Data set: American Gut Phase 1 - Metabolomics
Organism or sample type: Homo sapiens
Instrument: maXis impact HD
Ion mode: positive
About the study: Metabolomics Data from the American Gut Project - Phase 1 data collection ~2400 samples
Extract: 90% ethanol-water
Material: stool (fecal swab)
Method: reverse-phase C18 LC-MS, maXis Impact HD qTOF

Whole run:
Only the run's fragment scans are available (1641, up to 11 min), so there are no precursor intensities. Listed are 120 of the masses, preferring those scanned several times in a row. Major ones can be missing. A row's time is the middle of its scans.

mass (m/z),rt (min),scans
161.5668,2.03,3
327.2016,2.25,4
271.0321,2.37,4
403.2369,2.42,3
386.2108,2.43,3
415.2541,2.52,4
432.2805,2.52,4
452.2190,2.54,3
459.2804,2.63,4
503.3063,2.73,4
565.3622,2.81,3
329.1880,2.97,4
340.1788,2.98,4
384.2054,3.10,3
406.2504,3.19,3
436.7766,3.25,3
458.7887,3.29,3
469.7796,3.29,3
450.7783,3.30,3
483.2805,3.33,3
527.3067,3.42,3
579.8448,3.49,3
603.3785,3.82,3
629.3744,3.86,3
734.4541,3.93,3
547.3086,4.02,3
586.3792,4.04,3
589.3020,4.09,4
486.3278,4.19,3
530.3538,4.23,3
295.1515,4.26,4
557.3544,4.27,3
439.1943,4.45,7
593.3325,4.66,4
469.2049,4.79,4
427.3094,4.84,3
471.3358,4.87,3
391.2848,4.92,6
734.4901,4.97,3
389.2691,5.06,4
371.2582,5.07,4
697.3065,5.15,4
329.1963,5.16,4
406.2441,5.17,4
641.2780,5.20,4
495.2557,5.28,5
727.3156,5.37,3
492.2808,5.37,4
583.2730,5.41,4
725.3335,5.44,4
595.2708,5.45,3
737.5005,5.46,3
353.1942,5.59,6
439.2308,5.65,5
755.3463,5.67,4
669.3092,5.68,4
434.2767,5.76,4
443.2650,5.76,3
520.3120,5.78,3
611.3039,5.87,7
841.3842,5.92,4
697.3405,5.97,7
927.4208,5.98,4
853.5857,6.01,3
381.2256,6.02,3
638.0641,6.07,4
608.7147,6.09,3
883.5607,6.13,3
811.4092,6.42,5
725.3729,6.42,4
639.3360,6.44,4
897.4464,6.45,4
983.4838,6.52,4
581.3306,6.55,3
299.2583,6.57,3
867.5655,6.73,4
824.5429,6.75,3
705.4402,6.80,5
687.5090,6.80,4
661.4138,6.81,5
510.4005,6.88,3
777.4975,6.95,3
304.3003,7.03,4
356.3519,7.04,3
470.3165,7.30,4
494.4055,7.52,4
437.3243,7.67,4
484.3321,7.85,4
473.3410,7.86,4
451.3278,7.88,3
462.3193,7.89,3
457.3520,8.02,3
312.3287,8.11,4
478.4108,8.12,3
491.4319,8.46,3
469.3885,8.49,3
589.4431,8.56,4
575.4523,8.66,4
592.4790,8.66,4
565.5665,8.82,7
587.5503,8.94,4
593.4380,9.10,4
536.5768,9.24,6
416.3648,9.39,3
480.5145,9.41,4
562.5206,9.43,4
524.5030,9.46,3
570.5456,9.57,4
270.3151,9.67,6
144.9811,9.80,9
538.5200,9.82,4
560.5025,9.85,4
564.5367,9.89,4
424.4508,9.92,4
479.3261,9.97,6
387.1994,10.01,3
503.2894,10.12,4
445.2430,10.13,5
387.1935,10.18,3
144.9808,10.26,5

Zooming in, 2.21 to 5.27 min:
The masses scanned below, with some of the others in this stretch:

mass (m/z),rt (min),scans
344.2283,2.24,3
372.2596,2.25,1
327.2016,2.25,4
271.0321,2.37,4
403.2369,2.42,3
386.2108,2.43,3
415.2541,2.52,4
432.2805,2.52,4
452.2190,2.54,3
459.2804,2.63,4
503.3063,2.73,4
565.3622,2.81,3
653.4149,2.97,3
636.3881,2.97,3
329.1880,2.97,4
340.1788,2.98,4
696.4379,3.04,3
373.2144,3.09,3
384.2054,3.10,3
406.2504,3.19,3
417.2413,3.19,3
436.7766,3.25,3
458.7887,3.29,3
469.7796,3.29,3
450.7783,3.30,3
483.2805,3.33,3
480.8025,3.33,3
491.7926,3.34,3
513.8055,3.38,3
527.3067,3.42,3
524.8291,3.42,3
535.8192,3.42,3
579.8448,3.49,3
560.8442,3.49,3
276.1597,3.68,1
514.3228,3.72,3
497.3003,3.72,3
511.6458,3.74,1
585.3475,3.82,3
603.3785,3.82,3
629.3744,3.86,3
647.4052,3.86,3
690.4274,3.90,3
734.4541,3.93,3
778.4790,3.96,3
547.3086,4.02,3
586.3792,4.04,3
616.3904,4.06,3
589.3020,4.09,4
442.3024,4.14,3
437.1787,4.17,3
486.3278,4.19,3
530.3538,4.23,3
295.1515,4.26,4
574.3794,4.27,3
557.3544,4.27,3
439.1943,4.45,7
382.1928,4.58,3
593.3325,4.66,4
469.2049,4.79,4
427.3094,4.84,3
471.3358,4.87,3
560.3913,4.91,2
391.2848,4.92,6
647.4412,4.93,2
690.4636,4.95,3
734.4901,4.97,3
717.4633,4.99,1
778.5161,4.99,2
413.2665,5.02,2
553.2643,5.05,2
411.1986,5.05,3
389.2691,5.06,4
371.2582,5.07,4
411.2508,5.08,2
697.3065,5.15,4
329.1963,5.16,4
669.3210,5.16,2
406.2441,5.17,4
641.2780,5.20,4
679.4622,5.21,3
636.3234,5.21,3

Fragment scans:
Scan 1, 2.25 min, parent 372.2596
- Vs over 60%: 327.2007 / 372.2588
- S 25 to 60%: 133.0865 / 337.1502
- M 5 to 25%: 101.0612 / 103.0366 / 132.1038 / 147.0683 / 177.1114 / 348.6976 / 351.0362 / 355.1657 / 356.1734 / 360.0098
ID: Precursor loses C2H7N to 327.2007.

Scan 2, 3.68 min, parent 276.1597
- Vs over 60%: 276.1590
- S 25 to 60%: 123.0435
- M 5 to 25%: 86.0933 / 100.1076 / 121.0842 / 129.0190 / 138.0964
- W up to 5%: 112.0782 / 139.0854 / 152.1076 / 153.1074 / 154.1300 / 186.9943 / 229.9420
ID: Likely formula C16H21NO3 ([M+H]+, ion C16H22NO3+).

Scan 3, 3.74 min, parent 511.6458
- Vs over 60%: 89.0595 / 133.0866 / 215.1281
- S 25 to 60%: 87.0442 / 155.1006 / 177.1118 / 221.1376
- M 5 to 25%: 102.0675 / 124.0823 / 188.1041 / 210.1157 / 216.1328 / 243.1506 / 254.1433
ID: Fragments with one fitting formula: 89.0595 C4H9O2+, 87.0442 C4H7O2+.

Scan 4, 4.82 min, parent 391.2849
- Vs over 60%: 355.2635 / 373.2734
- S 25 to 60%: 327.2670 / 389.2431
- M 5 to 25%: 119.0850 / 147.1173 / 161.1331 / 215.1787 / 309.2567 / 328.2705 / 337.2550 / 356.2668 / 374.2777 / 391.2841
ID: [M+H]+ of C24H38O4; best candidate, uncertain: 12-Ketolithocholic acid, CC(CCC(=O)O)C1CCC2C3CCC4CC(O)CCC4(C)C3CC(=O)C12C. Likely class: Steroids and steroid derivatives.
Candidates for C24H38O4 [M+H]+, with the chance of each:
- 57% 12-Ketolithocholic acid, CC(CCC(=O)O)C1CCC2C3CCC4CC(O)CCC4(C)C3CC(=O)C12C
- 7% CC(CCC(=O)O)C1CCC2C3CCC4CCCCC4(C)C3C(=O)C(O)C12C
- 4% 3beta-Hydroxy-11-oxo-5beta-cholan-24-oic Acid, CC(CCC(=O)O)C1CCC2C3CCC4CC(O)CCC4(C)C3C(=O)CC12C
- 4% 3a,7k-chenodeoxy-cholic-acid, CC(CCC(=O)O)C1CCC2C3C(=O)CC4CC(O)CCC4(C)C3CCC12C
- 4% 7beta-Hydroxy-12-oxo-5beta-cholan-24-oic Acid, CC(CCC(=O)O)C1CCC2C3C(O)CC4CCCCC4(C)C3CC(=O)C12C
- 24% something else
Peak assignments:
- 119.0850: C9H11+
- 147.1173: C11H15+
- 161.1331: C12H17+
- 215.1787: C16H23+ (loss of C8H16O4)
- 309.2567: C23H33+
- 327.2670: C23H35O+ (loss of CH2O2 + H2O)
- 355.2635: C24H35O2+ (loss of 2 H2O)
- 373.2734: C24H37O3+ (loss of H2O)
- 391.2841: precursor

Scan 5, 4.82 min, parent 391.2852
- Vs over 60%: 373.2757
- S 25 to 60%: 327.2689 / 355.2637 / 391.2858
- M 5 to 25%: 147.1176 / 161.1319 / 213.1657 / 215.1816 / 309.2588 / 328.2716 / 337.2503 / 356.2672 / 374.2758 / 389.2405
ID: Ion formula C24H39O4+; adduct and structure open. This scan alone may not settle the call.

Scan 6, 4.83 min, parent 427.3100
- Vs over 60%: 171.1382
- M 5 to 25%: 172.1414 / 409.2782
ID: Fragments with one fitting formula: 171.1382 C10H19O2+. Ranked ion formulas (unconfirmed): C22H43N4O2S+ 0.41.

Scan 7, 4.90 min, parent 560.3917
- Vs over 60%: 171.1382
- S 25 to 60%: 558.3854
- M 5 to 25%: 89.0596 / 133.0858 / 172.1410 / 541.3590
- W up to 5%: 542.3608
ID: Fragments with one fitting formula: 171.1382 C10H19O2+, 89.0596 C4H9O2+.

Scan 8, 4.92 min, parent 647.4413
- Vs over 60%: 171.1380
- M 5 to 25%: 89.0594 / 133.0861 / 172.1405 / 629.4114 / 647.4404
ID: Fragments with one fitting formula: 171.1380 C10H19O2+, 89.0594 C4H9O2+. Ranked ion formulas (unconfirmed): C40H59N2O5+ 0.48.

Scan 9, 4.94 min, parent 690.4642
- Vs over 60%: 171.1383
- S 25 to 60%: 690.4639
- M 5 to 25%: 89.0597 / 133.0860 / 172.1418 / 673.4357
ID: [M+NH4]+ of C32H64O14, probably CCCCCCCC(=O)OCCOCCOCCOCCOCCOCCOCCOCCOCCOCCOCCOCCO. Likely class: Fatty Acyls.
Candidates for C32H64O14 [M+NH4]+, with the chance of each:
- 78% CCCCCCCC(=O)OCCOCCOCCOCCOCCOCCOCCOCCOCCOCCOCCOCCO
- 22% something else
Peak assignments:
- 89.0597: C4H9O2+ (*CCOCCO)
- 171.1383: C10H19O2+ (*CCOC(=O)CCCCCCC)
- 673.4357: C32H65O14+ (loss of NH3)
- 690.4639: precursor

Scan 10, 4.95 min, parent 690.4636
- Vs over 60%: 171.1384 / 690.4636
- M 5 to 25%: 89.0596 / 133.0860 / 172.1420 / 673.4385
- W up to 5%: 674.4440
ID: [M+NH4]+ of C32H64O14, probably CCCCCCCC(=O)OCCOCCOCCOCCOCCOCCOCCOCCOCCOCCOCCOCCO. Likely class: Fatty Acyls.
Candidates for C32H64O14 [M+NH4]+, with the chance of each:
- 78% CCCCCCCC(=O)OCCOCCOCCOCCOCCOCCOCCOCCOCCOCCOCCOCCO
- 22% something else
Peak assignments:
- 89.0596: C4H9O2+ (*CCOCCO)
- 171.1384: C10H19O2+ (*CCOC(=O)CCCCCCC)
- 673.4385: C32H65O14+ (loss of NH3)
- 690.4636: precursor

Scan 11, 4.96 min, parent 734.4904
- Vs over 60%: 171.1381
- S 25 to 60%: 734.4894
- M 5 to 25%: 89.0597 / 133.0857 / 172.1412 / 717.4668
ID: [M+NH4]+ of C34H68O15, probably CCCCCCCC(=O)OCCOCCOCCOCCOCCOCCOCCOCCOCCOCCOCCOCCOCCO. Likely class: Fatty Acyls.
Candidates for C34H68O15 [M+NH4]+, with the chance of each:
- 74% CCCCCCCC(=O)OCCOCCOCCOCCOCCOCCOCCOCCOCCOCCOCCOCCOCCO
- 4% CCCCC(CC)C(=O)OCCOCCOCCOCCOCCOCCOCCOCCOCCOCCOCCOCCOCCO
- 22% something else
Peak assignments:
- 89.0597: C4H9O2+ (*CCOCCO)
- 171.1381: C10H19O2+ (*CCOC(=O)CCCCCCC)
- 734.4894: precursor

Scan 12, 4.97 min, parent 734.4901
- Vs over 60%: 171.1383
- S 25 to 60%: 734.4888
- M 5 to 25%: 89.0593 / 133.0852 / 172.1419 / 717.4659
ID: [M+NH4]+ of C34H68O15, probably CCCCCCCC(=O)OCCOCCOCCOCCOCCOCCOCCOCCOCCOCCOCCOCCOCCO. Likely class: Fatty Acyls.
Candidates for C34H68O15 [M+NH4]+, with the chance of each:
- 74% CCCCCCCC(=O)OCCOCCOCCOCCOCCOCCOCCOCCOCCOCCOCCOCCOCCO
- 4% CCCCC(CC)C(=O)OCCOCCOCCOCCOCCOCCOCCOCCOCCOCCOCCOCCOCCO
- 22% something else
Peak assignments:
- 89.0593: C4H9O2+ (*CCOCCO)
- 171.1383: C10H19O2+ (*CCOC(=O)CCCCCCC)
- 717.4659: C34H69O15+ (loss of NH3)
- 734.4888: precursor

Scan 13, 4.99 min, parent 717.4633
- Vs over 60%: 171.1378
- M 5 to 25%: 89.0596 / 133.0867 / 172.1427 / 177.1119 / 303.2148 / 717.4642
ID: Appears at about the same time as scan 11, and the two masses fit one molecule, C34H68O15, as [M+NH4]+ there and [M+H]+ here. [M+H]+ of C34H68O15, probably CCCCCCCC(=O)OCCOCCOCCOCCOCCOCCOCCOCCOCCOCCOCCOCCOCCO. Likely class: Fatty Acyls.
Candidates for C34H68O15 [M+H]+, with the chance of each:
- 74% CCCCCCCC(=O)OCCOCCOCCOCCOCCOCCOCCOCCOCCOCCOCCOCCOCCO
- 26% something else
Peak assignments:
- 89.0596: C4H9O2+ (*CCOCCO)
- 171.1378: C10H19O2+ (*CCOC(=O)CCCCCCC)
- 177.1119: C8H17O4+ (*CCOCCOCCOCCO)
- 303.2148: C16H31O5+ (*CCOCCOCCOCCOC(=O)CCCCCCC)
- 717.4642: precursor

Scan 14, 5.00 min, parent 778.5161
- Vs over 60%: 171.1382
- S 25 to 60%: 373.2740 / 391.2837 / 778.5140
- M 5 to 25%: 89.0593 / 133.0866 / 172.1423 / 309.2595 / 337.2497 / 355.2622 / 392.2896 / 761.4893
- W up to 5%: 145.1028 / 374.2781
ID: [M+NH4]+ of C36H72O16; best candidate, uncertain: CCCCCCCC(=O)OCCOCCOCCOCCOCCOCCOCCOCCOCCOCCOCCOCCOCCOCCO. Likely class: Fatty Acyls.
Candidates for C36H72O16 [M+NH4]+, with the chance of each:
- 68% CCCCCCCC(=O)OCCOCCOCCOCCOCCOCCOCCOCCOCCOCCOCCOCCOCCOCCO
- 4% CCCCC(CC)C(=O)OCCOCCOCCOCCOCCOCCOCCOCCOCCOCCOCCOCCOCCOCCO
- 28% something else
Peak assignments:
- 89.0593: C4H9O2+
- 171.1382: C10H19O2+
- 355.2622: C24H35O2+
- 373.2740: C24H37O3+
- 391.2837: C24H39O4+
- 761.4893: C36H73O16+ (loss of NH3)
- 778.5140: precursor

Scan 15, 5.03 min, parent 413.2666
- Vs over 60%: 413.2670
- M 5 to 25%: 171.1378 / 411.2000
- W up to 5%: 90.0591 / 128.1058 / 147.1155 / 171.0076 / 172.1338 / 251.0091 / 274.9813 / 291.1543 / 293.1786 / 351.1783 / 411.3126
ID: Ion formula probably C24H38NaO4+. This scan alone may not settle the call.

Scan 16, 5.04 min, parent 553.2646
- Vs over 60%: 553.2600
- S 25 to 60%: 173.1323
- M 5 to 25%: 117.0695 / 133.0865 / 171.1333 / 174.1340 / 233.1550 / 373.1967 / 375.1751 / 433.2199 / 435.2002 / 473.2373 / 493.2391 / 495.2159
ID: Likely formula C26H42O11 ([M+Na]+, ion C26H42NaO11+).
Peak assignments:
- 117.0695: C9H9+
- 173.1323: C13H17+
- 373.1967: C20H30NaO5+ (loss of C6H12O6)
- 375.1751: C19H28NaO6+ (loss of C7H14O5)
- 493.2391: C24H38NaO9+ (loss of C2H4O2)
- 553.2600: precursor

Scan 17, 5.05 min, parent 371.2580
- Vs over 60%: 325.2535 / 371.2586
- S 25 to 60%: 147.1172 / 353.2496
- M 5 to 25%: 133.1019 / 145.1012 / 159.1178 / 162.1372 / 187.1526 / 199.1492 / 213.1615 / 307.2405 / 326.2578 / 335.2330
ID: Ion formula C24H35O3+; adduct and structure open. This scan alone may not settle the call.
Peak assignments:
- 145.1012: C11H13+
- 147.1172: C11H15+
- 307.2405: C23H31+ (loss of CH2O2 + H2O)
- 325.2535: C23H33O+ (loss of CH2O2)
- 371.2586: precursor

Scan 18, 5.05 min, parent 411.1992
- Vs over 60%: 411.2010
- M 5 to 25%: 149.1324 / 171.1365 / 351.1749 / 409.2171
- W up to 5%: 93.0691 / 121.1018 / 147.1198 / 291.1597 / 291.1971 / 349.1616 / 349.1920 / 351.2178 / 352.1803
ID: Ion formula probably C19H32NaO8+.

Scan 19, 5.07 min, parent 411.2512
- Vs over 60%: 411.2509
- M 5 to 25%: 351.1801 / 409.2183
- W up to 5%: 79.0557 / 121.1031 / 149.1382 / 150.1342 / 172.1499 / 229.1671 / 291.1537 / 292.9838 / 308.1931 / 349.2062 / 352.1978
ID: Ion formula probably C24H36NaO4+. This scan alone may not settle the call.

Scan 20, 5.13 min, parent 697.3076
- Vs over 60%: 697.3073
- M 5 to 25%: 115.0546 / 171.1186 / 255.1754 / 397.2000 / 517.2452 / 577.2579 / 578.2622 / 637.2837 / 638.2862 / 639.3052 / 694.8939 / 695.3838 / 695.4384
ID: Ion formula probably C32H50NaO15+. This scan alone may not settle the call.
Peak assignments:
- 115.0546: C9H7+
- 255.1754: C18H23O+
- 397.2000: C22H30NaO5+
- 517.2452: C21H41O14+ (loss of C11H9NaO)
- 577.2579: C28H42NaO11+ (loss of C4H8O4)
- 697.3073: precursor

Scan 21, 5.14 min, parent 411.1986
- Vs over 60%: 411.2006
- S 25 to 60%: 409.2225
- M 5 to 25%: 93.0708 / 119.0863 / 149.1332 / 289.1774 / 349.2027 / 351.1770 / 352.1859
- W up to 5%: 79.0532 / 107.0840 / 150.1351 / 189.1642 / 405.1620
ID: Likely formula C19H32O8 ([M+Na]+, ion C19H32NaO8+).
Peak assignments:
- 79.0532: C6H7+
- 119.0863: C9H11+
- 149.1332: C11H17+
- 189.1642: C14H21+
- 351.1770: C17H28NaO6+ (loss of C2H4O2)
- 411.2006: precursor

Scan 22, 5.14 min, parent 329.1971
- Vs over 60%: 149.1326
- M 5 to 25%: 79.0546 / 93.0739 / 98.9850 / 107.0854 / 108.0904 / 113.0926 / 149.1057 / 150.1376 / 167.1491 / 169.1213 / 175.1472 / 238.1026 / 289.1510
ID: Likely formula C17H28O6 ([M+H]+, ion C17H29O6+). Likely class: Carboxylic acids and derivatives. This scan alone may not settle the call.
Peak assignments:
- 79.0546: C6H7+
- 107.0854: C8H11+
- 149.1326: C11H17+ (loss of C6H12O6)
- 169.1213: C10H17O2+ (loss of C7H12O4)
- 175.1472: C13H19+ (loss of C4H10O6)

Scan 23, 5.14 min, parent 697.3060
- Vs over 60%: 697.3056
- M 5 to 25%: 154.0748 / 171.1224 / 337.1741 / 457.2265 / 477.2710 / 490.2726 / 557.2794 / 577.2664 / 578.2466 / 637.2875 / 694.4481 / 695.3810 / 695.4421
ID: Ion formula probably C32H50NaO15+. This scan alone may not settle the call.

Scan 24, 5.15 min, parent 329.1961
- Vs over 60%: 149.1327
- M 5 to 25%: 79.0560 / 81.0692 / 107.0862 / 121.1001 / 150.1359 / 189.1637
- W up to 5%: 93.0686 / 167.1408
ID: Likely formula C17H28O6 ([M+H]+, ion C17H29O6+). Likely class: Carboxylic acids and derivatives.
Peak assignments:
- 81.0692: C6H9+
- 107.0862: C8H11+
- 121.1001: C9H13+
- 149.1327: C11H17+ (loss of C6H12O6)
- 189.1637: C14H21+ (loss of C3H8O6)

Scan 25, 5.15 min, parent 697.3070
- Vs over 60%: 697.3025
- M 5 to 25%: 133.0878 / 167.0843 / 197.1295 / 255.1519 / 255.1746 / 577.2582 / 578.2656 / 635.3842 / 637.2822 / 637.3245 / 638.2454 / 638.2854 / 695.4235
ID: Ion formula probably C32H50NaO15+. This scan alone may not settle the call.

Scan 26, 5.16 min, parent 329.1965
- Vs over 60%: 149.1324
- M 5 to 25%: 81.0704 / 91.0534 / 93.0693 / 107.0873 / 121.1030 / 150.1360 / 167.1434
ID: Likely formula C17H28O6 ([M+H]+, ion C17H29O6+). This scan alone may not settle the call.
Peak assignments:
- 81.0704: C6H9+
- 91.0534: C7H7+
- 93.0693: C7H9+
- 149.1324: C11H17+ (loss of C6H12O6)
- 167.1434: C11H19O+ (loss of C6H10O5)

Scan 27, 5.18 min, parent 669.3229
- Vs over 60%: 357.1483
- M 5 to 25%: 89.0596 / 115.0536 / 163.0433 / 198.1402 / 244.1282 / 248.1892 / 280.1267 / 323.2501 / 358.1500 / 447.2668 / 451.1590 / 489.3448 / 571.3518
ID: Fragments with one fitting formula: 115.0536 C9H7+, 89.0596 C4H9O2+.

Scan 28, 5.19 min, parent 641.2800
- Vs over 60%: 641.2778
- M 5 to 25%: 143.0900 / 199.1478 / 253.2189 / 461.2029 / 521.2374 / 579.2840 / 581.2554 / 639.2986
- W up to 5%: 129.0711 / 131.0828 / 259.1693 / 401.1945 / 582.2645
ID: Ion formula probably C29H46NaO14+. This scan alone may not settle the call.

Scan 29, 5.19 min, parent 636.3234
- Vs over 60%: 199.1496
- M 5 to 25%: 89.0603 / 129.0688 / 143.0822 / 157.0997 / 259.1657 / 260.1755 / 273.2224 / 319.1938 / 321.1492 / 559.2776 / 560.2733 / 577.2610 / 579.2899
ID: Ion formula probably C29H50NO14+. Another ion of the same compound would help confirm this.

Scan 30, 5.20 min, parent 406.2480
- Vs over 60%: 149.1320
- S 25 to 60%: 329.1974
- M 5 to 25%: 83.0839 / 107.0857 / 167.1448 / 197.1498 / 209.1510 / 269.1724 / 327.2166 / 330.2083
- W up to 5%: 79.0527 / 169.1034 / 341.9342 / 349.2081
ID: Ion formula probably C25H32N3O2+.
Candidates for C25H31N3O2 [M+H]+, with the chance of each:
- 10% NC(=O)c1cncc(-c2ccc(OCCNC34CCCC5CC(CC5C3)C4)cc2)c1
- 90% something else
Peak assignments:
- 107.0857: C8H11+
- 149.1320: C11H17+

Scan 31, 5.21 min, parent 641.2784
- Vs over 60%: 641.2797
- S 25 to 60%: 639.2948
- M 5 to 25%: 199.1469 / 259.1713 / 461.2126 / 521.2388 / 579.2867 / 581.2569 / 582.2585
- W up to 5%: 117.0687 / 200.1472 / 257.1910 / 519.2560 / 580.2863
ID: Ion formula probably C29H46NaO14+.
Peak assignments:
- 117.0687: C9H9+
- 199.1469: C15H19+
- 257.1910: C18H25O+
- 461.2126: C23H34NaO8+ (loss of C6H12O6)
- 521.2388: C27H37O10+
- 581.2569: C27H42NaO12+ (loss of C2H4O2)
- 641.2797: precursor

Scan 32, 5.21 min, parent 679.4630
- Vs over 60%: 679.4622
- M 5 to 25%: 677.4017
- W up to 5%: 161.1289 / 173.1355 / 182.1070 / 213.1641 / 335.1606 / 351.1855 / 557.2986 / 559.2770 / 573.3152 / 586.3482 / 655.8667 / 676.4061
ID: No confident match or formula.

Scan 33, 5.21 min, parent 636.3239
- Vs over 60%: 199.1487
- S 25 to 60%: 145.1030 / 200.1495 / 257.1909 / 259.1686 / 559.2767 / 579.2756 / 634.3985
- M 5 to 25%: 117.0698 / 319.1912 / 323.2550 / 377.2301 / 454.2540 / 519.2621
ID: Ion formula probably C29H50NO14+. Another ion of the same compound would help confirm this.
Peak assignments:
- 117.0698: C9H9+
- 199.1487: C15H19+
- 257.1909: C18H25O+
- 259.1686: C17H23O2+
- 319.1912: C19H27O4+
- 377.2301: C22H33O5+
- 454.2540: C24H38O8+•
- 519.2621: C21H43O14+ (loss of C8H7N)
- 559.2767: C27H43O12+ (loss of C2H7NO2)

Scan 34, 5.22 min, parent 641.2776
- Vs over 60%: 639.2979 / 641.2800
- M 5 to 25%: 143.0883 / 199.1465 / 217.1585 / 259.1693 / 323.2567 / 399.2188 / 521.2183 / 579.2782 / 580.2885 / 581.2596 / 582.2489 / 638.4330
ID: Ion formula probably C29H46NaO14+. This scan alone may not settle the call.

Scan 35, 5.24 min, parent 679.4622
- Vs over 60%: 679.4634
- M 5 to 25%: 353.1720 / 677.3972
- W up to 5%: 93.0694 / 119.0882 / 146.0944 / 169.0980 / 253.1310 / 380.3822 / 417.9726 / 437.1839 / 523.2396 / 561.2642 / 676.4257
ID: Ion formula probably C34H64N4NaO8+. Another ion of the same compound would help confirm this.

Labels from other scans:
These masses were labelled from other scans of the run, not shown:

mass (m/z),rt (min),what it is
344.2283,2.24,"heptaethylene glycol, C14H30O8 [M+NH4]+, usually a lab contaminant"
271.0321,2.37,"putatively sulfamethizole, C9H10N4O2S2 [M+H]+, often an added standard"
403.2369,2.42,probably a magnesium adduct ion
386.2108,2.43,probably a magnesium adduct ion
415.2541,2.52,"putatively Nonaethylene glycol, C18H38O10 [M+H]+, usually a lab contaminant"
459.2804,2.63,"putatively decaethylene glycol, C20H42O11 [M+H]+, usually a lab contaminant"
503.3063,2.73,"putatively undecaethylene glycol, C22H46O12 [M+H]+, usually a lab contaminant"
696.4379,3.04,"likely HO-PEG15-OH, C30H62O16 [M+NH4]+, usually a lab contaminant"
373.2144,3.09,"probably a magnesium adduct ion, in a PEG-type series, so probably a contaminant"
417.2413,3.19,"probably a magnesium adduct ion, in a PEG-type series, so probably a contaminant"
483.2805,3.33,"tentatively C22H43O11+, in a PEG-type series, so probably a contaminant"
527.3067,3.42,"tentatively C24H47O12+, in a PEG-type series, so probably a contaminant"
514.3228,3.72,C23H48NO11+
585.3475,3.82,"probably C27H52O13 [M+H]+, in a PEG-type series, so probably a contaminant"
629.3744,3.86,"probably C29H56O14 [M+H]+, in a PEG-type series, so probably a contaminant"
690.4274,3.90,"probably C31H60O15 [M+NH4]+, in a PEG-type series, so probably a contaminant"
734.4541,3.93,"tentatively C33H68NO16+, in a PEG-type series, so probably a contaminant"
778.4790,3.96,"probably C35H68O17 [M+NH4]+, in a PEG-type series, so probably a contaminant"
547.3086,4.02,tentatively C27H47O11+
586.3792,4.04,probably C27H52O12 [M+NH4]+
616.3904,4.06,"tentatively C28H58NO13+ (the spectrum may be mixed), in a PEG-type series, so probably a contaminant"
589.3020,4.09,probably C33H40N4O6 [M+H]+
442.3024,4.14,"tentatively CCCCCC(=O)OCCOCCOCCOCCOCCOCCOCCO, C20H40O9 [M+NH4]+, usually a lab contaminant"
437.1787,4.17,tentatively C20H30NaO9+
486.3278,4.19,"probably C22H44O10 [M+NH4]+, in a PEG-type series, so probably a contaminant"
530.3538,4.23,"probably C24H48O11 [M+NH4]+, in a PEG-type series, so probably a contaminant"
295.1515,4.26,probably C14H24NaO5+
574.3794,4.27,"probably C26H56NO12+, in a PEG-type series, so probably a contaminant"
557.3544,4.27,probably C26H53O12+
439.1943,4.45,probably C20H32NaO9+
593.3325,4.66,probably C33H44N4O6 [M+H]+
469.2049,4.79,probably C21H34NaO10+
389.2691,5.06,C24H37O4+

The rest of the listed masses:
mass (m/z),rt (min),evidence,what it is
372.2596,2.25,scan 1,unknown
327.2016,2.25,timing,"probably [M+H]+ of the molecule that gives 344.2283 (heptaethylene glycol), usually a lab contaminant"
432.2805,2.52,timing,"probably [M+NH4]+ of the molecule that gives 415.2541 (putatively Nonaethylene glycol), usually a lab contaminant"
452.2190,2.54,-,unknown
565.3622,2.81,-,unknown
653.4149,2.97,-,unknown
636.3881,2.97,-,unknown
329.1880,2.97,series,"probably a PEG-type polymer or detergent, in a series 44.026 Da apart in neutral mass"
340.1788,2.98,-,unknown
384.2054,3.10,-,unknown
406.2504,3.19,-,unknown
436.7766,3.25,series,"probably a PEG-type polymer or detergent, in a series 44.026 Da apart in neutral mass"
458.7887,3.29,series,"probably a PEG-type polymer or detergent, in a series 44.026 Da apart in neutral mass"
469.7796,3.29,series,"probably a PEG-type polymer or detergent, in a series 44.026 Da apart in neutral mass"
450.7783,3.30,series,"probably a PEG-type polymer or detergent, in a series 44.026 Da apart in neutral mass"
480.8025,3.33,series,"probably a PEG-type polymer or detergent, in a series 44.026 Da apart in neutral mass"
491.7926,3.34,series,"probably a PEG-type polymer or detergent, in a series 44.026 Da apart in neutral mass"
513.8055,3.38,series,"probably a PEG-type polymer or detergent, in a series 44.026 Da apart in neutral mass"
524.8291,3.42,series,"probably a PEG-type polymer or detergent, in a series 44.026 Da apart in neutral mass"
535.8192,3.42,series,"probably a PEG-type polymer or detergent, in a series 44.026 Da apart in neutral mass"
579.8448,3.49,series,"probably a PEG-type polymer or detergent, in a series 44.026 Da apart in neutral mass"
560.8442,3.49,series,"probably a PEG-type polymer or detergent, in a series 44.026 Da apart in neutral mass"
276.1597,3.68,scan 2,probably C16H21NO3 [M+H]+
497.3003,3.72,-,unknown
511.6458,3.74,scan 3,unknown
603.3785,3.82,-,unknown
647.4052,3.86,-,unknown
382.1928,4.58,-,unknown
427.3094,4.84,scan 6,unknown
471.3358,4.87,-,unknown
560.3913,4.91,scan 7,unknown
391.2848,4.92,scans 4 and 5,"tentatively 12-Ketolithocholic acid, C24H38O4 [M+H]+"
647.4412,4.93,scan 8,unknown
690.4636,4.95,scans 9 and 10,"likely CCCCCCCC(=O)OCCOCCOCCOCCOCCOCCOCCOCCOCCOCCOCCOCCO, C32H64O14 [M+NH4]+, usually a lab contaminant"
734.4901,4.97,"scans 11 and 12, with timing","probably [M+NH4]+ of the molecule that gives 717.4633 (C34H68O15), usually a lab contaminant"
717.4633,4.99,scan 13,"likely CCCCCCCC(=O)OCCOCCOCCOCCOCCOCCOCCOCCOCCOCCOCCOCCOCCO, C34H68O15 [M+H]+, usually a lab contaminant"
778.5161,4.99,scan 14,"tentatively CCCCCCCC(=O)OCCOCCOCCOCCOCCOCCOCCOCCOCCOCCOCCOCCOCCOCCO, C36H72O16 [M+NH4]+, usually a lab contaminant"
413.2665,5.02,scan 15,tentatively C24H38NaO4+
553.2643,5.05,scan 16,probably C26H42O11 [M+Na]+
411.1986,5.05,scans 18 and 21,probably C19H32O8 [M+Na]+
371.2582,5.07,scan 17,probably C24H35O3+
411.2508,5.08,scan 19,tentatively C24H36NaO4+
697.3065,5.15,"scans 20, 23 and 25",tentatively C32H50NaO15+
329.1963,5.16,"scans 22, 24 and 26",probably C17H28O6 [M+H]+
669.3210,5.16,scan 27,unknown
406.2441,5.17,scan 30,tentatively C25H32N3O2+
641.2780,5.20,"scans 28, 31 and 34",tentatively C29H46NaO14+
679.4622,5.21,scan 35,tentatively C34H64N4NaO8+
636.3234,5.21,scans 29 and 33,tentatively C29H50NO14+

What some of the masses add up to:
- At 2.24 min, 2 masses probably come from one molecule, heptaethylene glycol (C14H30O8), usually a lab contaminant: 344.2283 [M+NH4]+ and 327.2016 [M+H]+.
- At 2.52 min, 2 masses probably come from one molecule, putatively Nonaethylene glycol (C18H38O10), usually a lab contaminant: 415.2541 [M+H]+ and 432.2805 [M+NH4]+.
- At 4.99 min, 2 masses probably come from one molecule, likely CCCCCCCC(=O)OCCOCCOCCOCCOCCOCCOCCOCCOCCOCCOCCOCCOCCO (C34H68O15), usually a lab contaminant: 717.4633 [M+H]+ and 734.4901 [M+NH4]+.